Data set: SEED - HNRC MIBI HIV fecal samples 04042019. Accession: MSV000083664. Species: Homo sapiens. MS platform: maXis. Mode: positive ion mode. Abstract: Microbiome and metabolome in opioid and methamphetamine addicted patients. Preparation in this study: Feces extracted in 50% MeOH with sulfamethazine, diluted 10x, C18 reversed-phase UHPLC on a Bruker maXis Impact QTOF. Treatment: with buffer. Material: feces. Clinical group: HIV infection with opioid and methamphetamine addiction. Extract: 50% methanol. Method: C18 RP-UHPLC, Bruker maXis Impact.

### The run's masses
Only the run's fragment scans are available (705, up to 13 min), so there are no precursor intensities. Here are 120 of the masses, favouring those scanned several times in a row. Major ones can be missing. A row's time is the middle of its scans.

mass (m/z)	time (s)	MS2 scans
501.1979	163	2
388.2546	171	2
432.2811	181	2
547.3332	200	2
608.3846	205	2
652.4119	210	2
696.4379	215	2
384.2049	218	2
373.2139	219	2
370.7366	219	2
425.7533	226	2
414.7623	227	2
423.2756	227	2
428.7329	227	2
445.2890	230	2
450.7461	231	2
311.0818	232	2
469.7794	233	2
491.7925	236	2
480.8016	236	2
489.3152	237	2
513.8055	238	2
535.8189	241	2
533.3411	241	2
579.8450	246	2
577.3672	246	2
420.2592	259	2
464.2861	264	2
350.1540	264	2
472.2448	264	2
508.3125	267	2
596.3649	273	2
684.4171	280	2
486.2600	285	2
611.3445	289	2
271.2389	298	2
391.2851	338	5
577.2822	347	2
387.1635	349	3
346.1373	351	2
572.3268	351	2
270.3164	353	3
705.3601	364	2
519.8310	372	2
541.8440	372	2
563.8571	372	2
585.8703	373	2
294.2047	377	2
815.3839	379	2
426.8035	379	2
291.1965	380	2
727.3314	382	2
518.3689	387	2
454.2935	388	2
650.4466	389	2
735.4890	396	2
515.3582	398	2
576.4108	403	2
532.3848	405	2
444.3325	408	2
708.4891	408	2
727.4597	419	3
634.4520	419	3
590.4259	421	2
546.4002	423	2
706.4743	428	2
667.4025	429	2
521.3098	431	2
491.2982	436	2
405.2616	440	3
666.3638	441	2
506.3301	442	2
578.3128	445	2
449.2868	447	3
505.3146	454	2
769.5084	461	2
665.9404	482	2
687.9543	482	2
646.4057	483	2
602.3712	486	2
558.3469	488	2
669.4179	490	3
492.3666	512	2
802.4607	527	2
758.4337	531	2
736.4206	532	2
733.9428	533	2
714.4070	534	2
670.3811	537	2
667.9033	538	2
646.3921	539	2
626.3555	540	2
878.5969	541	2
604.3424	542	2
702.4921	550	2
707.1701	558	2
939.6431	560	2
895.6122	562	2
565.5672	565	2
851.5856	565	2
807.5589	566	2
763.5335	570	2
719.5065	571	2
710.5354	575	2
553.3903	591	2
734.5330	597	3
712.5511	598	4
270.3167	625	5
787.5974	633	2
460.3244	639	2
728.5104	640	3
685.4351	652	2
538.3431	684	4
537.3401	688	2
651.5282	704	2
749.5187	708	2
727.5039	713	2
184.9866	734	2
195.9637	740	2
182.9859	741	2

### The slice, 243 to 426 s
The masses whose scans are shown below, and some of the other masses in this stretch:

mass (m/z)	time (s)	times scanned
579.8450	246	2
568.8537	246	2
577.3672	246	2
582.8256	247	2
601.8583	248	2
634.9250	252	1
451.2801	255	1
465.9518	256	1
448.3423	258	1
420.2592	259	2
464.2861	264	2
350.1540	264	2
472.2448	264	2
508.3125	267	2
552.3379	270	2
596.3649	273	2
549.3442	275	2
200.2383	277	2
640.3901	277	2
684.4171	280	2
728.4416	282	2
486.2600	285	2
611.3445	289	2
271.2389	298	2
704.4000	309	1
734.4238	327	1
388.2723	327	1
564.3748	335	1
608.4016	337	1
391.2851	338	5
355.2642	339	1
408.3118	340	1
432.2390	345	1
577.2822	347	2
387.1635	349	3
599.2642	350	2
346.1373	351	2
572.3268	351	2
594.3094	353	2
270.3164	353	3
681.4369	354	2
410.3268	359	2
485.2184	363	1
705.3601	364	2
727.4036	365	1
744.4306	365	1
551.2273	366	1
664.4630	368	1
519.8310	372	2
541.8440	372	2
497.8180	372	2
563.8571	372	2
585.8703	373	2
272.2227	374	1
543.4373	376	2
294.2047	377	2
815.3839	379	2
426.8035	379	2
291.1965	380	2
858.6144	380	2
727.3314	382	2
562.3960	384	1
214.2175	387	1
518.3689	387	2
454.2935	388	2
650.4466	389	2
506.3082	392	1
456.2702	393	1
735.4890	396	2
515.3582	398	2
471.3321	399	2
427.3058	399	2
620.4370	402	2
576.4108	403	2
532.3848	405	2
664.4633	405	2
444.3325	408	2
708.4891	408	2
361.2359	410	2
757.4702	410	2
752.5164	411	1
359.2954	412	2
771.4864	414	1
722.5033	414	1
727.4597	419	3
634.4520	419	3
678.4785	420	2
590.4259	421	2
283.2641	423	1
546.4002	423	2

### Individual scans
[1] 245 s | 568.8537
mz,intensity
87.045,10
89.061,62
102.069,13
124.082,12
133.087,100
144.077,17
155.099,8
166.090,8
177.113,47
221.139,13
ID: Fragments with one fitting formula: 144.077 C5H10N3O2+, 87.045 C4H7O2+. Formula: undetermined. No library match.

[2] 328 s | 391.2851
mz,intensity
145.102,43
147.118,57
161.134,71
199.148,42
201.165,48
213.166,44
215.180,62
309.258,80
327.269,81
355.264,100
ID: [M+H]+, C24H38O4, CC(CCC(=O)O)C1CCC2C3CCC4CC(O)CCC4(C)C3CC(=O)C12C, 12-Ketolithocholic acid [level 2].
Annotated peaks:
m/z 145.102 C11H13+
m/z 147.118 C11H15+
m/z 161.134 C12H17+
m/z 201.165 C15H21+
m/z 213.166 C16H21+
m/z 215.180 C16H23+
m/z 355.264 C24H35O2+ (2 H2O lost)

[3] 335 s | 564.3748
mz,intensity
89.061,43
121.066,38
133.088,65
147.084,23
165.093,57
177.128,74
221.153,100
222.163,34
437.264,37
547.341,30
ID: The ion is C28H54NO10+. A better scan would help confirm this. Confidence 0.96.
Annotated peaks:
m/z 89.061 C4H9O2+
m/z 121.066 C8H9O+
m/z 177.128 C12H17O+
m/z 222.163 C14H22O2+•

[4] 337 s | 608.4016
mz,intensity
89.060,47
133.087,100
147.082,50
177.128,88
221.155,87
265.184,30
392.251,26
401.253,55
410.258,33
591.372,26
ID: The ion is C30H58NO11+. Confidence 0.97. Class: Benzene and substituted derivatives. A better scan would help confirm this.
Annotated peaks:
m/z 89.060 C4H9O2+
m/z 147.082 C10H11O+
m/z 177.128 C12H17O+
m/z 221.155 C14H21O2+
m/z 265.184 C19H23N+•

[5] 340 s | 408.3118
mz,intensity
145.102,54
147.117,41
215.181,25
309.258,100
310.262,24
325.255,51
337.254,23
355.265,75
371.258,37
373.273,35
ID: This mass peaks at the same time as that of scan 2, and together they fit one molecule, C24H38O4, as [M+H]+ there and [M+NH4]+ here. That would make the ion C24H42NO4+.
Annotated peaks:
m/z 145.102 C11H13+
m/z 147.117 C11H15+
m/z 215.181 C16H23+
m/z 325.255 C23H33O+
m/z 337.254 C24H33O+
m/z 355.265 C24H35O2+ (2 H2O + NH3 lost)

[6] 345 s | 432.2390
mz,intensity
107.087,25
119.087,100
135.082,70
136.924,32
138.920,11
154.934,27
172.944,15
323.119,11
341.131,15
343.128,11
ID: Tentative composition C24H34NO6+. Much of the strong signal is not assigned to this ion.

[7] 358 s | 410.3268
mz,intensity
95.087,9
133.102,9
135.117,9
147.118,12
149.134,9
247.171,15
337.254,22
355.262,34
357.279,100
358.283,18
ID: The ion is C24H44NO4+.

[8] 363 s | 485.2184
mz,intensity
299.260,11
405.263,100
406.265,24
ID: Tentative composition C22H38NaO8S+. Confidence 0.73.
Annotated peaks:
m/z 299.260 C18H35O3+
m/z 405.263 C22H38NaO5+ (SO3 lost)

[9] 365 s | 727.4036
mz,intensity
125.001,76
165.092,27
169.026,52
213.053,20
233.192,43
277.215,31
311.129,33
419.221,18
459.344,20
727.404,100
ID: Formula: undetermined. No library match.

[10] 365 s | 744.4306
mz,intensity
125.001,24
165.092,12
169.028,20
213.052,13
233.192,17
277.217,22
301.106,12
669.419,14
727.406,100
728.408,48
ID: Precursor loses NH3 to 727.406. Formula: undetermined. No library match.

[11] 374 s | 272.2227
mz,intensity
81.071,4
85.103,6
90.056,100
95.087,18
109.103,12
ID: [M+H]+, C15H29NO3, C(CCCC)CCCCCCC(=O)N(C)CC(=O)O, N-Dodecanoyl-N-methylglycine [level 2] The isomer CCCCCCCCCCCC(=O)NC(C)C(=O)O fits about as well. (Carboxylic acids and derivatives).
Annotated peaks:
m/z 81.071 C6H9+
m/z 90.056 C3H8NO2+
m/z 95.087 C7H11+
m/z 109.103 C8H13+

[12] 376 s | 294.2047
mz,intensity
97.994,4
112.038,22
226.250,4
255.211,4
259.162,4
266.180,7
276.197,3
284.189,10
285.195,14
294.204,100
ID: Comes out with scan 11, and together they fit one molecule, C15H29NO3, as [M+H]+ there and [M+Na]+ here. [M+Na]+ of C15H29NO3; probably N-Dodecanoyl-N-methylglycine, CCCCCCCCCCCC(=O)N(C)CC(=O)O or a near isomer.

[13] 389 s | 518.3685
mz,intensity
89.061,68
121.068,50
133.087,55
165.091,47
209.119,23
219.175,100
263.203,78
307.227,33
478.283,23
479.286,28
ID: Tentative composition C27H52NO8+. A better scan would help confirm this. Confidence 0.78.
Annotated peaks:
m/z 165.091 C10H13O2+
m/z 209.119 C12H17O3+
m/z 219.175 C15H23O+
m/z 263.203 C17H27O2+
Structure candidates for C27H48O8 [M+NH4]+, most likely first:
CC(C)(C)C(C)(C)c1ccc(OCCOCCOCCOCCOCCOCCOCCO)cc1: 0.15
CCCCCCCOCCOCCOCCOCCOCCOCCOCCOc1ccccc1: 0.03
not listed: 0.82

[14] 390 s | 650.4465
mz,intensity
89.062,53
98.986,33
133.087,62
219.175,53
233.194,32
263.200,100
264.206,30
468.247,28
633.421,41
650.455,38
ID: The ion is C33H64NO11+. A better scan would help confirm this.

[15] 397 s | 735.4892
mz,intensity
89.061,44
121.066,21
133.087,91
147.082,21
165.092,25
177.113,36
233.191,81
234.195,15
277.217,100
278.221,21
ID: [M+H]+ of C38H70O13; a weak lead is CCCCCCCCc1ccc(OCCOCCOCCOCCOCCOCCOCCOCCOCCOCCOCCOCCO)cc1 or something close to it. Confidence 0.51.
Annotated peaks:
m/z 89.061 C4H9O2+
m/z 121.066 C8H9O+
m/z 147.082 C10H11O+
m/z 165.092 C10H13O2+
m/z 177.113 C8H17O4+
m/z 233.191 C16H25O+
m/z 277.217 C18H29O2+

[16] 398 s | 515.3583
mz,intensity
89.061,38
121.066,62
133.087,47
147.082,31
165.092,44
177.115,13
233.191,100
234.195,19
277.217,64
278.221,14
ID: [M+H]+ of C28H50O8; best candidate, uncertain: CC(C)(C)CC(C)(C)c1ccc(OCCOCCOCCOCCOCCOCCOCCO)cc1. Confidence 0.65. Class: Benzene and substituted derivatives.
Annotated peaks:
m/z 121.066 C8H9O+
m/z 147.082 C10H11O+
m/z 165.092 C10H13O2+
m/z 233.191 C16H25O+
m/z 277.217 C18H29O2+
Structure candidates for C28H50O8 [M+H]+, most likely first:
CC(C)(C)CC(C)(C)c1ccc(OCCOCCOCCOCCOCCOCCOCCO)cc1: 0.65
CCCCCCCCc1ccc(OCCOCCOCCOCCOCCOCCOCCO)cc1: 0.03
not listed: 0.32

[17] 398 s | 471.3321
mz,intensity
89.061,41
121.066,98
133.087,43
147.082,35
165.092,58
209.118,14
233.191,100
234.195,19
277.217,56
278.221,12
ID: [M+H]+ of C26H46O7; best candidate, uncertain: CC(C)(C)CC(C)(C)c1ccc(OCCOCCOCCOCCOCCOCCO)cc1. Confidence 0.64. Class: Benzene and substituted derivatives.
Annotated peaks:
m/z 121.066 C8H9O+
m/z 147.082 C10H11O+
m/z 165.092 C10H13O2+
m/z 209.118 C12H17O3+
m/z 233.191 C16H25O+
m/z 277.217 C18H29O2+
Structure candidates for C26H46O7 [M+H]+, most likely first:
CC(C)(C)CC(C)(C)c1ccc(OCCOCCOCCOCCOCCOCCO)cc1: 0.64
not listed: 0.36

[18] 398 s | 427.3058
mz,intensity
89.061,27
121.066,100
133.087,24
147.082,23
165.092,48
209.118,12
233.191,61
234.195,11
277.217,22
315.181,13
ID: Likely CC(C)(C)CC(C)(C)c1ccc(OCCOCCOCCOCCOCCO)cc1 (C24H42O6, [M+H]+). Confidence 0.72. Class: Benzene and substituted derivatives.
Annotated peaks:
m/z 121.066 C8H9O+
m/z 147.082 C10H11O+
m/z 165.092 C10H13O2+
m/z 209.118 C12H17O3+
m/z 233.191 C16H25O+ (*CCOc1ccc(C(C)(C)CC(C)(C)C)cc1)
m/z 277.217 C18H29O2+ (*CCOCCOc1ccc(C(C)(C)CC(C)(C)C)cc1)
m/z 315.181 C16H27O6+ (*c1ccc(OCCOCCOCCOCCOCCO)cc1)
Structure candidates for C24H42O6 [M+H]+, most likely first:
CC(C)(C)CC(C)(C)c1ccc(OCCOCCOCCOCCOCCO)cc1: 0.72
CCCCCC(C)(C)c1ccc(OCCOCCOCCOCCOCCO)cc1: 0.03
not listed: 0.25

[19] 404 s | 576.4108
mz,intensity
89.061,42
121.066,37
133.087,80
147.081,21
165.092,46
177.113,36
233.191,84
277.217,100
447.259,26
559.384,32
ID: [M+NH4]+ of C30H54O9; best candidate, uncertain: Anapoe-X-114, CC(C)(C)CC(C)(C)c1ccc(OCCOCCOCCOCCOCCOCCOCCOCCO)cc1. Confidence 0.59. Class: Benzene and substituted derivatives.
Annotated peaks:
m/z 89.061 C4H9O2+
m/z 121.066 C8H9O+
m/z 147.081 C10H11O+
m/z 165.092 C10H13O2+
m/z 177.113 C8H17O4+
m/z 233.191 C16H25O+
m/z 277.217 C18H29O2+
Structure candidates for C30H54O9 [M+NH4]+, most likely first:
Anapoe-X-114, CC(C)(C)CC(C)(C)c1ccc(OCCOCCOCCOCCOCCOCCOCCOCCO)cc1: 0.59
not listed: 0.41

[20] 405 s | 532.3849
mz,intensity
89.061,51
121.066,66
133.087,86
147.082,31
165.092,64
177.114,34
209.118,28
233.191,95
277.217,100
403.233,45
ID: Likely CC(C)(C)CC(C)(C)c1ccc(OCCOCCOCCOCCOCCOCCOCCO)cc1 (C28H50O8, [M+NH4]+). Confidence 0.76. Class: Benzene and substituted derivatives.
Annotated peaks:
m/z 121.066 C8H9O+
m/z 147.082 C10H11O+
m/z 165.092 C10H13O2+
m/z 209.118 C12H17O3+
m/z 233.191 C16H25O+ (*CCOc1ccc(C(C)(C)CC(C)(C)C)cc1)
m/z 277.217 C18H29O2+ (*CCOCCOc1ccc(C(C)(C)CC(C)(C)C)cc1)
Structure candidates for C28H50O8 [M+NH4]+, most likely first:
CC(C)(C)CC(C)(C)c1ccc(OCCOCCOCCOCCOCCOCCOCCO)cc1: 0.76
not listed: 0.24

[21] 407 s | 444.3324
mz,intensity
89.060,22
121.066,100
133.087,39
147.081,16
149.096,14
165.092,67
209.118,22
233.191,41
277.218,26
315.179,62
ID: [M+NH4]+ of C24H42O6; best candidate, uncertain: CC(C)(C)CC(C)(C)c1ccc(OCCOCCOCCOCCOCCO)cc1. Confidence 0.67. Class: Benzene and substituted derivatives.
Annotated peaks:
m/z 121.066 C8H9O+
m/z 147.081 C10H11O+
m/z 149.096 C10H13O+
m/z 165.092 C10H13O2+
m/z 209.118 C12H17O3+
m/z 233.191 C16H25O+
Structure candidates for C24H42O6 [M+NH4]+, most likely first:
CC(C)(C)CC(C)(C)c1ccc(OCCOCCOCCOCCOCCO)cc1: 0.67
CCCCCC(C)(C)c1ccc(OCCOCCOCCOCCOCCO)cc1: 0.04
not listed: 0.29

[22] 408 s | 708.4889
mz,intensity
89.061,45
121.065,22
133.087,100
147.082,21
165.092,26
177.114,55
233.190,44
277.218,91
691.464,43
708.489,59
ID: Precursor loses NH3 to 691.464. Fragments with one fitting formula: 165.092 C10H13O2+, 121.065 C8H9O+. Formula: undetermined. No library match.

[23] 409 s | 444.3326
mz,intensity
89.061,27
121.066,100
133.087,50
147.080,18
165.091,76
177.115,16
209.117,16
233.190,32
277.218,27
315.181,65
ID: [M+NH4]+ of C24H42O6; best candidate, uncertain: CC(C)(C)CC(C)(C)c1ccc(OCCOCCOCCOCCOCCO)cc1. Confidence 0.68. Class: Benzene and substituted derivatives.
Annotated peaks:
m/z 121.066 C8H9O+
m/z 165.091 C10H13O2+
m/z 315.181 C16H27O6+
Structure candidates for C24H42O6 [M+NH4]+, most likely first:
CC(C)(C)CC(C)(C)c1ccc(OCCOCCOCCOCCOCCO)cc1: 0.68
CCCCCC(C)(C)c1ccc(OCCOCCOCCOCCOCCO)cc1: 0.04
not listed: 0.28

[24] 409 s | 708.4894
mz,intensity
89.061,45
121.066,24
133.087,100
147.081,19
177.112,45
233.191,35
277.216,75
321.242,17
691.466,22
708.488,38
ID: C36H70NO12+; most likely C36H66O12 as [M+NH4]+. No structure assigned. A better scan would help confirm this. Confidence 0.91.
Annotated peaks:
m/z 89.061 C4H9O2+
m/z 121.066 C8H9O+
m/z 147.081 C10H11O+
m/z 177.112 C8H17O4+
m/z 233.191 C16H25O+
m/z 691.466 C36H67O12+ (NH3 lost)
m/z 708.488 C36H70NO12+ precursor
Structure candidates for C36H66O12 [M+NH4]+, most likely first:
Octoxynol-11, CC(C)(C)CC(C)(C)c1ccc(OCCOCCOCCOCCOCCOCCOCCOCCOCCOCCOCCO)cc1: 0.46
CCCCCCCCc1ccc(OCCOCCOCCOCCOCCOCCOCCOCCOCCOCCOCCO)cc1: 0.10
not listed: 0.44

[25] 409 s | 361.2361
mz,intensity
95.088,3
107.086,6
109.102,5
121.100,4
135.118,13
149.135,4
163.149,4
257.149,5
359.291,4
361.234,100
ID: Fragments with one fitting formula: 163.149 C12H19+, 109.102 C8H13+, 107.086 C8H11+. Formula: undetermined. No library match.

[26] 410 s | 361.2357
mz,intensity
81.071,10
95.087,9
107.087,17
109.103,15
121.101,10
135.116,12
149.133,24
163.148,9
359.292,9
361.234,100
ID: Fragments with one fitting formula: 149.133 C11H17+, 121.101 C9H13+, 109.103 C8H13+. Formula: undetermined. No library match.

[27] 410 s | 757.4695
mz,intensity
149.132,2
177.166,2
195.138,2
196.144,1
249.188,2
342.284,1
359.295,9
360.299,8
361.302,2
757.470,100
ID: Formula: undetermined. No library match.

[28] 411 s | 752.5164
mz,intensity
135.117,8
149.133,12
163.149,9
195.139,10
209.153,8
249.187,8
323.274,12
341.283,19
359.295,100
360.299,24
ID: The ion is C38H74NO13+. A better scan would help confirm this.

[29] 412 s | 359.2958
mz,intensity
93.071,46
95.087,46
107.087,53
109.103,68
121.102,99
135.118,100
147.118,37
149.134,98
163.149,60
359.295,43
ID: [M+H-H2O]+ of C24H40O3; best candidate, uncertain: Lithocholic acid, CC(CCC(=O)O)C1CCC2C3CCC4CC(O)CCC4(C)C3CCC12C. Confidence 0.60. Class: Steroids and steroid derivatives.
Annotated peaks:
m/z 93.071 C7H9+
m/z 107.087 C8H11+
m/z 109.103 C8H13+
m/z 121.102 C9H13+
m/z 135.118 C10H15+
m/z 147.118 C11H15+
m/z 149.134 C11H17+
m/z 163.149 C12H19+
m/z 359.295 C24H39O2+ precursor
Structure candidates for C24H40O3 [M+H-H2O]+, most likely first:
Lithocholic acid, CC(CCC(=O)O)C1CCC2C3CCC4CC(O)CCC4(C)C3CCC12C: 0.60
CC(CCC(=O)O)C1CCC2C3CCC4CCCC(O)C4(C)C3CCC12C: 0.04
7alpha-Hydroxy-5beta-cholan-24-oic Acid, CC(CCC(=O)O)C1CCC2C3C(O)CC4CCCCC4(C)C3CCC12C: 0.03
not listed: 0.33

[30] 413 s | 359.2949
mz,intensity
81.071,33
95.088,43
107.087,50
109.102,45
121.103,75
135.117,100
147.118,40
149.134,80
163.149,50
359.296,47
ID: [M+H-H2O]+ of C24H40O3; best candidate, uncertain: Lithocholic acid, CC(CCC(=O)O)C1CCC2C3CCC4CC(O)CCC4(C)C3CCC12C. Confidence 0.60. Class: Steroids and steroid derivatives.
Annotated peaks:
m/z 81.071 C6H9+
m/z 109.102 C8H13+
m/z 121.103 C9H13+
m/z 135.117 C10H15+
m/z 147.118 C11H15+
m/z 149.134 C11H17+
m/z 163.149 C12H19+
m/z 359.296 C24H39O2+ precursor
Structure candidates for C24H40O3 [M+H-H2O]+, most likely first:
Lithocholic acid, CC(CCC(=O)O)C1CCC2C3CCC4CC(O)CCC4(C)C3CCC12C: 0.60
CC(CCC(=O)O)C1CCC2C3CCC4CCCC(O)C4(C)C3CCC12C: 0.04
7alpha-Hydroxy-5beta-cholan-24-oic Acid, CC(CCC(=O)O)C1CCC2C3C(O)CC4CCCCC4(C)C3CCC12C: 0.03
not listed: 0.33

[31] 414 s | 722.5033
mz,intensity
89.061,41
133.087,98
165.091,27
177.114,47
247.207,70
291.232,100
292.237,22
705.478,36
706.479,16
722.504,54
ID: Precursor loses NH3 to 705.478. Fragments with one fitting formula: 89.061 C4H9O2+. Formula: undetermined. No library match.

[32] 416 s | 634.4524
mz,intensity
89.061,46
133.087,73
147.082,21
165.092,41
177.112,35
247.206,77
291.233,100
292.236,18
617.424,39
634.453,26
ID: [M+NH4]+ of C33H60O10; best candidate, uncertain: Nonoxynol-9, CCCCCCCCCc1ccc(OCCOCCOCCOCCOCCOCCOCCOCCOCCO)cc1. Confidence 0.54. Class: Phenol ethers.
Annotated peaks:
m/z 89.061 C4H9O2+
m/z 147.082 C10H11O+
m/z 165.092 C10H13O2+
m/z 247.206 C17H27O+
m/z 291.233 C19H31O2+
m/z 634.453 C33H64NO10+ precursor
Structure candidates for C33H60O10 [M+NH4]+, most likely first:
Nonoxynol-9, CCCCCCCCCc1ccc(OCCOCCOCCOCCOCCOCCOCCOCCOCCO)cc1: 0.54
CCC(C)CCC(CC)c1ccc(OCCOCCOCCOCCOCCOCCOCCOCCOCCO)cc1: 0.07
CCC(C)CC(C)(CC)c1ccc(OCCOCCOCCOCCOCCOCCOCCOCCOCCO)cc1: 0.06
CCCCCCC(C)(C)c1ccc(OCCOCCOCCOCCOCCOCCOCCOCCOCCO)cc1: 0.05
not listed: 0.28

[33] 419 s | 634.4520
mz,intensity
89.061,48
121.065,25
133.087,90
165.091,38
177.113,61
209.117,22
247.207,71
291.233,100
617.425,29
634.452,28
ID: [M+NH4]+ of C33H60O10; best candidate, uncertain: Nonoxynol-9, CCCCCCCCCc1ccc(OCCOCCOCCOCCOCCOCCOCCOCCOCCO)cc1. A better scan would help confirm this. Confidence 0.54.
Annotated peaks:
m/z 89.061 C4H9O2+
m/z 121.065 C8H9O+
m/z 165.091 C10H13O2+
m/z 177.113 C8H17O4+
m/z 247.207 C17H27O+
m/z 291.233 C19H31O2+
m/z 634.452 C33H64NO10+ precursor
Structure candidates for C33H60O10 [M+NH4]+, most likely first:
Nonoxynol-9, CCCCCCCCCc1ccc(OCCOCCOCCOCCOCCOCCOCCOCCOCCO)cc1: 0.54
not listed: 0.46

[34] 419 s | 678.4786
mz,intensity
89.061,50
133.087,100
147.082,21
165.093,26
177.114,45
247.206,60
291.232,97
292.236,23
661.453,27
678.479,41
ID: [M+NH4]+ of C35H64O11; a weak lead is CCCCCCCCCc1ccc(OCCOCCOCCOCCOCCOCCOCCOCCOCCOCCO)cc1 or something close to it. Confidence 0.51.
Annotated peaks:
m/z 89.061 C4H9O2+
m/z 147.082 C10H11O+
m/z 165.093 C10H13O2+
m/z 177.114 C8H17O4+
m/z 247.206 C17H27O+
m/z 661.453 C35H65O11+ (NH3 lost)
m/z 678.479 C35H68NO11+ precursor
Structure candidates for C35H64O11 [M+NH4]+, most likely first:
CCCCCCCCCc1ccc(OCCOCCOCCOCCOCCOCCOCCOCCOCCOCCO)cc1: 0.27
CCCCCCC(C)(C)c1ccc(OCCOCCOCCOCCOCCOCCOCCOCCOCCOCCO)cc1: 0.16
CC(C)CC(C)CC(C)c1ccc(OCCOCCOCCOCCOCCOCCOCCOCCOCCOCCO)cc1: 0.04
not listed: 0.53

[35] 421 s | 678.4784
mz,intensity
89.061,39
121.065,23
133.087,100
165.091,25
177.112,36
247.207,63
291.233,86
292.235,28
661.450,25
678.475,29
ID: [M+NH4]+ of C35H64O11; a weak lead is CCCCCCCCCc1ccc(OCCOCCOCCOCCOCCOCCOCCOCCOCCOCCO)cc1 or something close to it. Confidence 0.51.
Annotated peaks:
m/z 89.061 C4H9O2+
m/z 121.065 C8H9O+
m/z 165.091 C10H13O2+
m/z 177.112 C8H17O4+
m/z 247.207 C17H27O+
m/z 291.233 C19H31O2+
m/z 678.475 C35H68NO11+ precursor
Structure candidates for C35H64O11 [M+NH4]+, most likely first:
CCCCCCCCCc1ccc(OCCOCCOCCOCCOCCOCCOCCOCCOCCOCCO)cc1: 0.27
CCCCCCC(C)(C)c1ccc(OCCOCCOCCOCCOCCOCCOCCOCCOCCOCCO)cc1: 0.16
CC(C)CC(C)CC(C)c1ccc(OCCOCCOCCOCCOCCOCCOCCOCCOCCOCCO)cc1: 0.04
not listed: 0.53

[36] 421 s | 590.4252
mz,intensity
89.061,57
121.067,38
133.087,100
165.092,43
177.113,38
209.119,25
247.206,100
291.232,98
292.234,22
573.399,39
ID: The ion is C31H60NO9+. A better scan would help confirm this.

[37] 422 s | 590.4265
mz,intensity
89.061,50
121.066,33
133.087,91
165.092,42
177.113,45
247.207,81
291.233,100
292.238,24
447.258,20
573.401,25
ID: [M+NH4]+ of C31H56O9; a weak lead is CCCCCCCCCc1ccc(OCCOCCOCCOCCOCCOCCOCCOCCO)cc1 or something close to it. Confidence 0.52.
Annotated peaks:
m/z 121.066 C8H9O+
m/z 165.092 C10H13O2+
m/z 247.207 C17H27O+
m/z 291.233 C19H31O2+
m/z 573.401 C31H57O9+ (NH3 lost)
Structure candidates for C31H56O9 [M+NH4]+, most likely first:
CCCCCCC(C)(C)c1ccc(OCCOCCOCCOCCOCCOCCOCCOCCO)cc1: 0.19
CCCCCCCCCc1ccc(OCCOCCOCCOCCOCCOCCOCCOCCO)cc1: 0.19
not listed: 0.62

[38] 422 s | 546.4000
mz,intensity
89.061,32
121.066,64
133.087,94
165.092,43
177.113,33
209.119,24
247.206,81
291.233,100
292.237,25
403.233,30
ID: [M+NH4]+ of C29H52O8; a weak lead is CCCCCCCCCc1ccc(OCCOCCOCCOCCOCCOCCOCCO)cc1 or something close to it. Confidence 0.52. Class: Benzene and substituted derivatives.
Annotated peaks:
m/z 121.066 C8H9O+
m/z 165.092 C10H13O2+
m/z 209.119 C12H17O3+
m/z 291.233 C19H31O2+
Structure candidates for C29H52O8 [M+NH4]+, most likely first:
CCCCCCCCCc1ccc(OCCOCCOCCOCCOCCOCCOCCO)cc1: 0.22
CCCCCCC(C)(C)c1ccc(OCCOCCOCCOCCOCCOCCOCCO)cc1: 0.18
not listed: 0.60

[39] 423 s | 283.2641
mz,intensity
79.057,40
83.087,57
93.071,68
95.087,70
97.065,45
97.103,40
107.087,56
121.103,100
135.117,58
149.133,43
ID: C18H35O2+; most likely C18H34O2 as [M+H]+. No structure assigned. Confidence 0.86. Class: Fatty Acyls.
Annotated peaks:
m/z 83.087 C6H11+
m/z 93.071 C7H9+
m/z 95.087 C7H11+
m/z 97.065 C6H9O+
m/z 107.087 C8H11+
m/z 121.103 C9H13+
m/z 135.117 C10H15+
m/z 149.133 C11H17+

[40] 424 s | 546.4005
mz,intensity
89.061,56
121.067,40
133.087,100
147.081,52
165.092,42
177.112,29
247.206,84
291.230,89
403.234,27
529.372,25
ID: Tentative composition C29H56NO8+. A better scan would help confirm this.

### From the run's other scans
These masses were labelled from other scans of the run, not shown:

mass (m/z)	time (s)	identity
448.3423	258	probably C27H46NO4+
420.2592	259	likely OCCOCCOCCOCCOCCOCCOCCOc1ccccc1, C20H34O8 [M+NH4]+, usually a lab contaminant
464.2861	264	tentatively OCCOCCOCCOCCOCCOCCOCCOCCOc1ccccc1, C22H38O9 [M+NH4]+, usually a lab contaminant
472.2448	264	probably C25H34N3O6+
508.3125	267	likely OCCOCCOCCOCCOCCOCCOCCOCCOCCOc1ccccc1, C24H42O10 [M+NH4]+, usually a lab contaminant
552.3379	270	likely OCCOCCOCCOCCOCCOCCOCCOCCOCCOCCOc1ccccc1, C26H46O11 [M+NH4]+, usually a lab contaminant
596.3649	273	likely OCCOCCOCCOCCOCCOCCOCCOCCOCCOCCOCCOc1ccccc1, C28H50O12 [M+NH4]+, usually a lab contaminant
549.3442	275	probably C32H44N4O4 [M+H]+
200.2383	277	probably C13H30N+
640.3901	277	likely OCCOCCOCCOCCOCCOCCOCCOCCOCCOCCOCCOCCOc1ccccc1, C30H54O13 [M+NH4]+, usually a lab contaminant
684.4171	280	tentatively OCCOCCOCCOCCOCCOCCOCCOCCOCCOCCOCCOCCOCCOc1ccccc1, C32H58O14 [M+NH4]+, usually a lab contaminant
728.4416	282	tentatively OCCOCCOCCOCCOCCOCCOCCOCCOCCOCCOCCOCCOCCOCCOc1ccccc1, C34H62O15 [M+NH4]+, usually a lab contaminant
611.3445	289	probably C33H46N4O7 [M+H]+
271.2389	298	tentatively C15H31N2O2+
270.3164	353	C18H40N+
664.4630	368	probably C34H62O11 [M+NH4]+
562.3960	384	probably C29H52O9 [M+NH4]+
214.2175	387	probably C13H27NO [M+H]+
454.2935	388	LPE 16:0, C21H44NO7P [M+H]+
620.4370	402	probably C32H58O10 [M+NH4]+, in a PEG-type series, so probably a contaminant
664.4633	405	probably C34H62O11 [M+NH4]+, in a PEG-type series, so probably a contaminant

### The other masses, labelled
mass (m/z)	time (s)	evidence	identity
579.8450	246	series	probably a PEG-type polymer or detergent, one of a series with steps of C2H4O
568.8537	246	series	probably a PEG-type polymer or detergent, one of a series with steps of C2H4O
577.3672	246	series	probably a PEG-type polymer or detergent, one of a series with steps of C2H4O
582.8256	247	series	probably a PEG-type polymer or detergent, one of a series with steps of C2H4O
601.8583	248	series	probably a PEG-type polymer or detergent, one of a series with steps of C2H4O
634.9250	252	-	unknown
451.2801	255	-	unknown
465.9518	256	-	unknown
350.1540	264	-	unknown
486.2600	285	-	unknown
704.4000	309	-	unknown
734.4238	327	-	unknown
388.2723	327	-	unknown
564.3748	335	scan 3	probably C28H54NO10+, in a PEG-type series, so probably a contaminant
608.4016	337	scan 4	probably C30H58NO11+, in a PEG-type series, so probably a contaminant
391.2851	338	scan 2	putatively 12-Ketolithocholic acid, C24H38O4 [M+H]+
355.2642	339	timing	probably [M+H-2H2O]+ of the molecule that gives 391.2851 (putatively 12-Ketolithocholic acid)
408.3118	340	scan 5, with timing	probably [M+NH4]+ of the molecule that gives 391.2851 (putatively 12-Ketolithocholic acid)
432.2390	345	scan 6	tentatively C24H34NO6+ (the spectrum may be mixed)
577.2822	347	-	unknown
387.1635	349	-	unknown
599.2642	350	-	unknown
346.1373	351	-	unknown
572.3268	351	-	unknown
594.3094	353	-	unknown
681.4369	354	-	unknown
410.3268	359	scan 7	probably C24H44NO4+
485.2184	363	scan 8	tentatively C22H38NaO8S+
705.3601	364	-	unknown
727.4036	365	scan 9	unknown
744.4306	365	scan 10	unknown
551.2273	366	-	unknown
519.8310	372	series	probably a PEG-type polymer or detergent, one of a series with steps of C2H4O
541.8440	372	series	probably a PEG-type polymer or detergent, one of a series with steps of C2H4O
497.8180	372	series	probably a PEG-type polymer or detergent, one of a series with steps of C2H4O
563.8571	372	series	probably a PEG-type polymer or detergent, one of a series with steps of C2H4O
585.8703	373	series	probably a PEG-type polymer or detergent, one of a series with steps of C2H4O
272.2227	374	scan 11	putatively N-Dodecanoyl-N-methylglycine or an isomer, C15H29NO3 [M+H]+, usually a lab contaminant
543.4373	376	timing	probably [2M+H]+ of the molecule that gives 272.2227 (putatively N-Dodecanoyl-N-methylglycine or an isomer), usually a lab contaminant
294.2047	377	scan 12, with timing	probably [M+Na]+ of the molecule that gives 272.2227 (putatively N-Dodecanoyl-N-methylglycine or an isomer), usually a lab contaminant
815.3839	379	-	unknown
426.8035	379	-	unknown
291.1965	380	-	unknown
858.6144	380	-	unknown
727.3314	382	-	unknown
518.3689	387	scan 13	tentatively C27H52NO8+
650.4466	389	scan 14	probably C33H64NO11+
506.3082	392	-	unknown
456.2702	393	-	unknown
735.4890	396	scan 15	tentatively CCCCCCCCc1ccc(OCCOCCOCCOCCOCCOCCOCCOCCOCCOCCOCCOCCO)cc1 or an isomer, C38H70O13 [M+H]+, usually a lab contaminant
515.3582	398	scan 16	tentatively CC(C)(C)CC(C)(C)c1ccc(OCCOCCOCCOCCOCCOCCOCCO)cc1, C28H50O8 [M+H]+, usually a lab contaminant
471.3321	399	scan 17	tentatively CC(C)(C)CC(C)(C)c1ccc(OCCOCCOCCOCCOCCOCCO)cc1, C26H46O7 [M+H]+, usually a lab contaminant
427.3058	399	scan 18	likely CC(C)(C)CC(C)(C)c1ccc(OCCOCCOCCOCCOCCO)cc1, C24H42O6 [M+H]+, usually a lab contaminant
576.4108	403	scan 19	tentatively Anapoe-X-114, C30H54O9 [M+NH4]+, usually a lab contaminant
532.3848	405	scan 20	likely CC(C)(C)CC(C)(C)c1ccc(OCCOCCOCCOCCOCCOCCOCCO)cc1, C28H50O8 [M+NH4]+, usually a lab contaminant
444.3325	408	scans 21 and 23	tentatively CC(C)(C)CC(C)(C)c1ccc(OCCOCCOCCOCCOCCO)cc1, C24H42O6 [M+NH4]+, usually a lab contaminant
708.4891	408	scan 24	probably C36H66O12 [M+NH4]+, in a PEG-type series, so probably a contaminant
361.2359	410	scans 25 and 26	unknown
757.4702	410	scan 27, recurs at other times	unknown (perhaps background, or a peak's tail)
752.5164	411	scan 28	probably C38H74NO13+, in a PEG-type series, so probably a contaminant
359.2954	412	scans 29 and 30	tentatively Lithocholic acid, C24H40O3 [M+H-H2O]+
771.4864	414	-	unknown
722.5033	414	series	probably a PEG-type polymer or detergent, one of a series with steps of C2H4O
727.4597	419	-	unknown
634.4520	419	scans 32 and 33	tentatively Nonoxynol-9, C33H60O10 [M+NH4]+, usually a lab contaminant
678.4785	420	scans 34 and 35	tentatively CCCCCCCCCc1ccc(OCCOCCOCCOCCOCCOCCOCCOCCOCCOCCO)cc1 or an isomer, C35H64O11 [M+NH4]+, usually a lab contaminant
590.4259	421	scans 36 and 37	tentatively CCCCCCCCCc1ccc(OCCOCCOCCOCCOCCOCCOCCOCCO)cc1 or an isomer, C31H56O9 [M+NH4]+, usually a lab contaminant
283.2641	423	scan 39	probably C18H34O2 [M+H]+
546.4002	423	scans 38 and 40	tentatively CCCCCCCCCc1ccc(OCCOCCOCCOCCOCCOCCOCCO)cc1 or an isomer, C29H52O8 [M+NH4]+, usually a lab contaminant

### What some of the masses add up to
- At 338 s, 3 masses probably come from one molecule, putatively 12-Ketolithocholic acid (C24H38O4): 391.2851 [M+H]+, 408.3118 [M+NH4]+ and 355.2642 [M+H-2H2O]+.
- At 374 s, 3 masses probably come from one molecule, putatively N-Dodecanoyl-N-methylglycine or an isomer (C15H29NO3), usually a lab contaminant: 272.2227 [M+H]+, 294.2047 [M+Na]+ and 543.4373 [2M+H]+.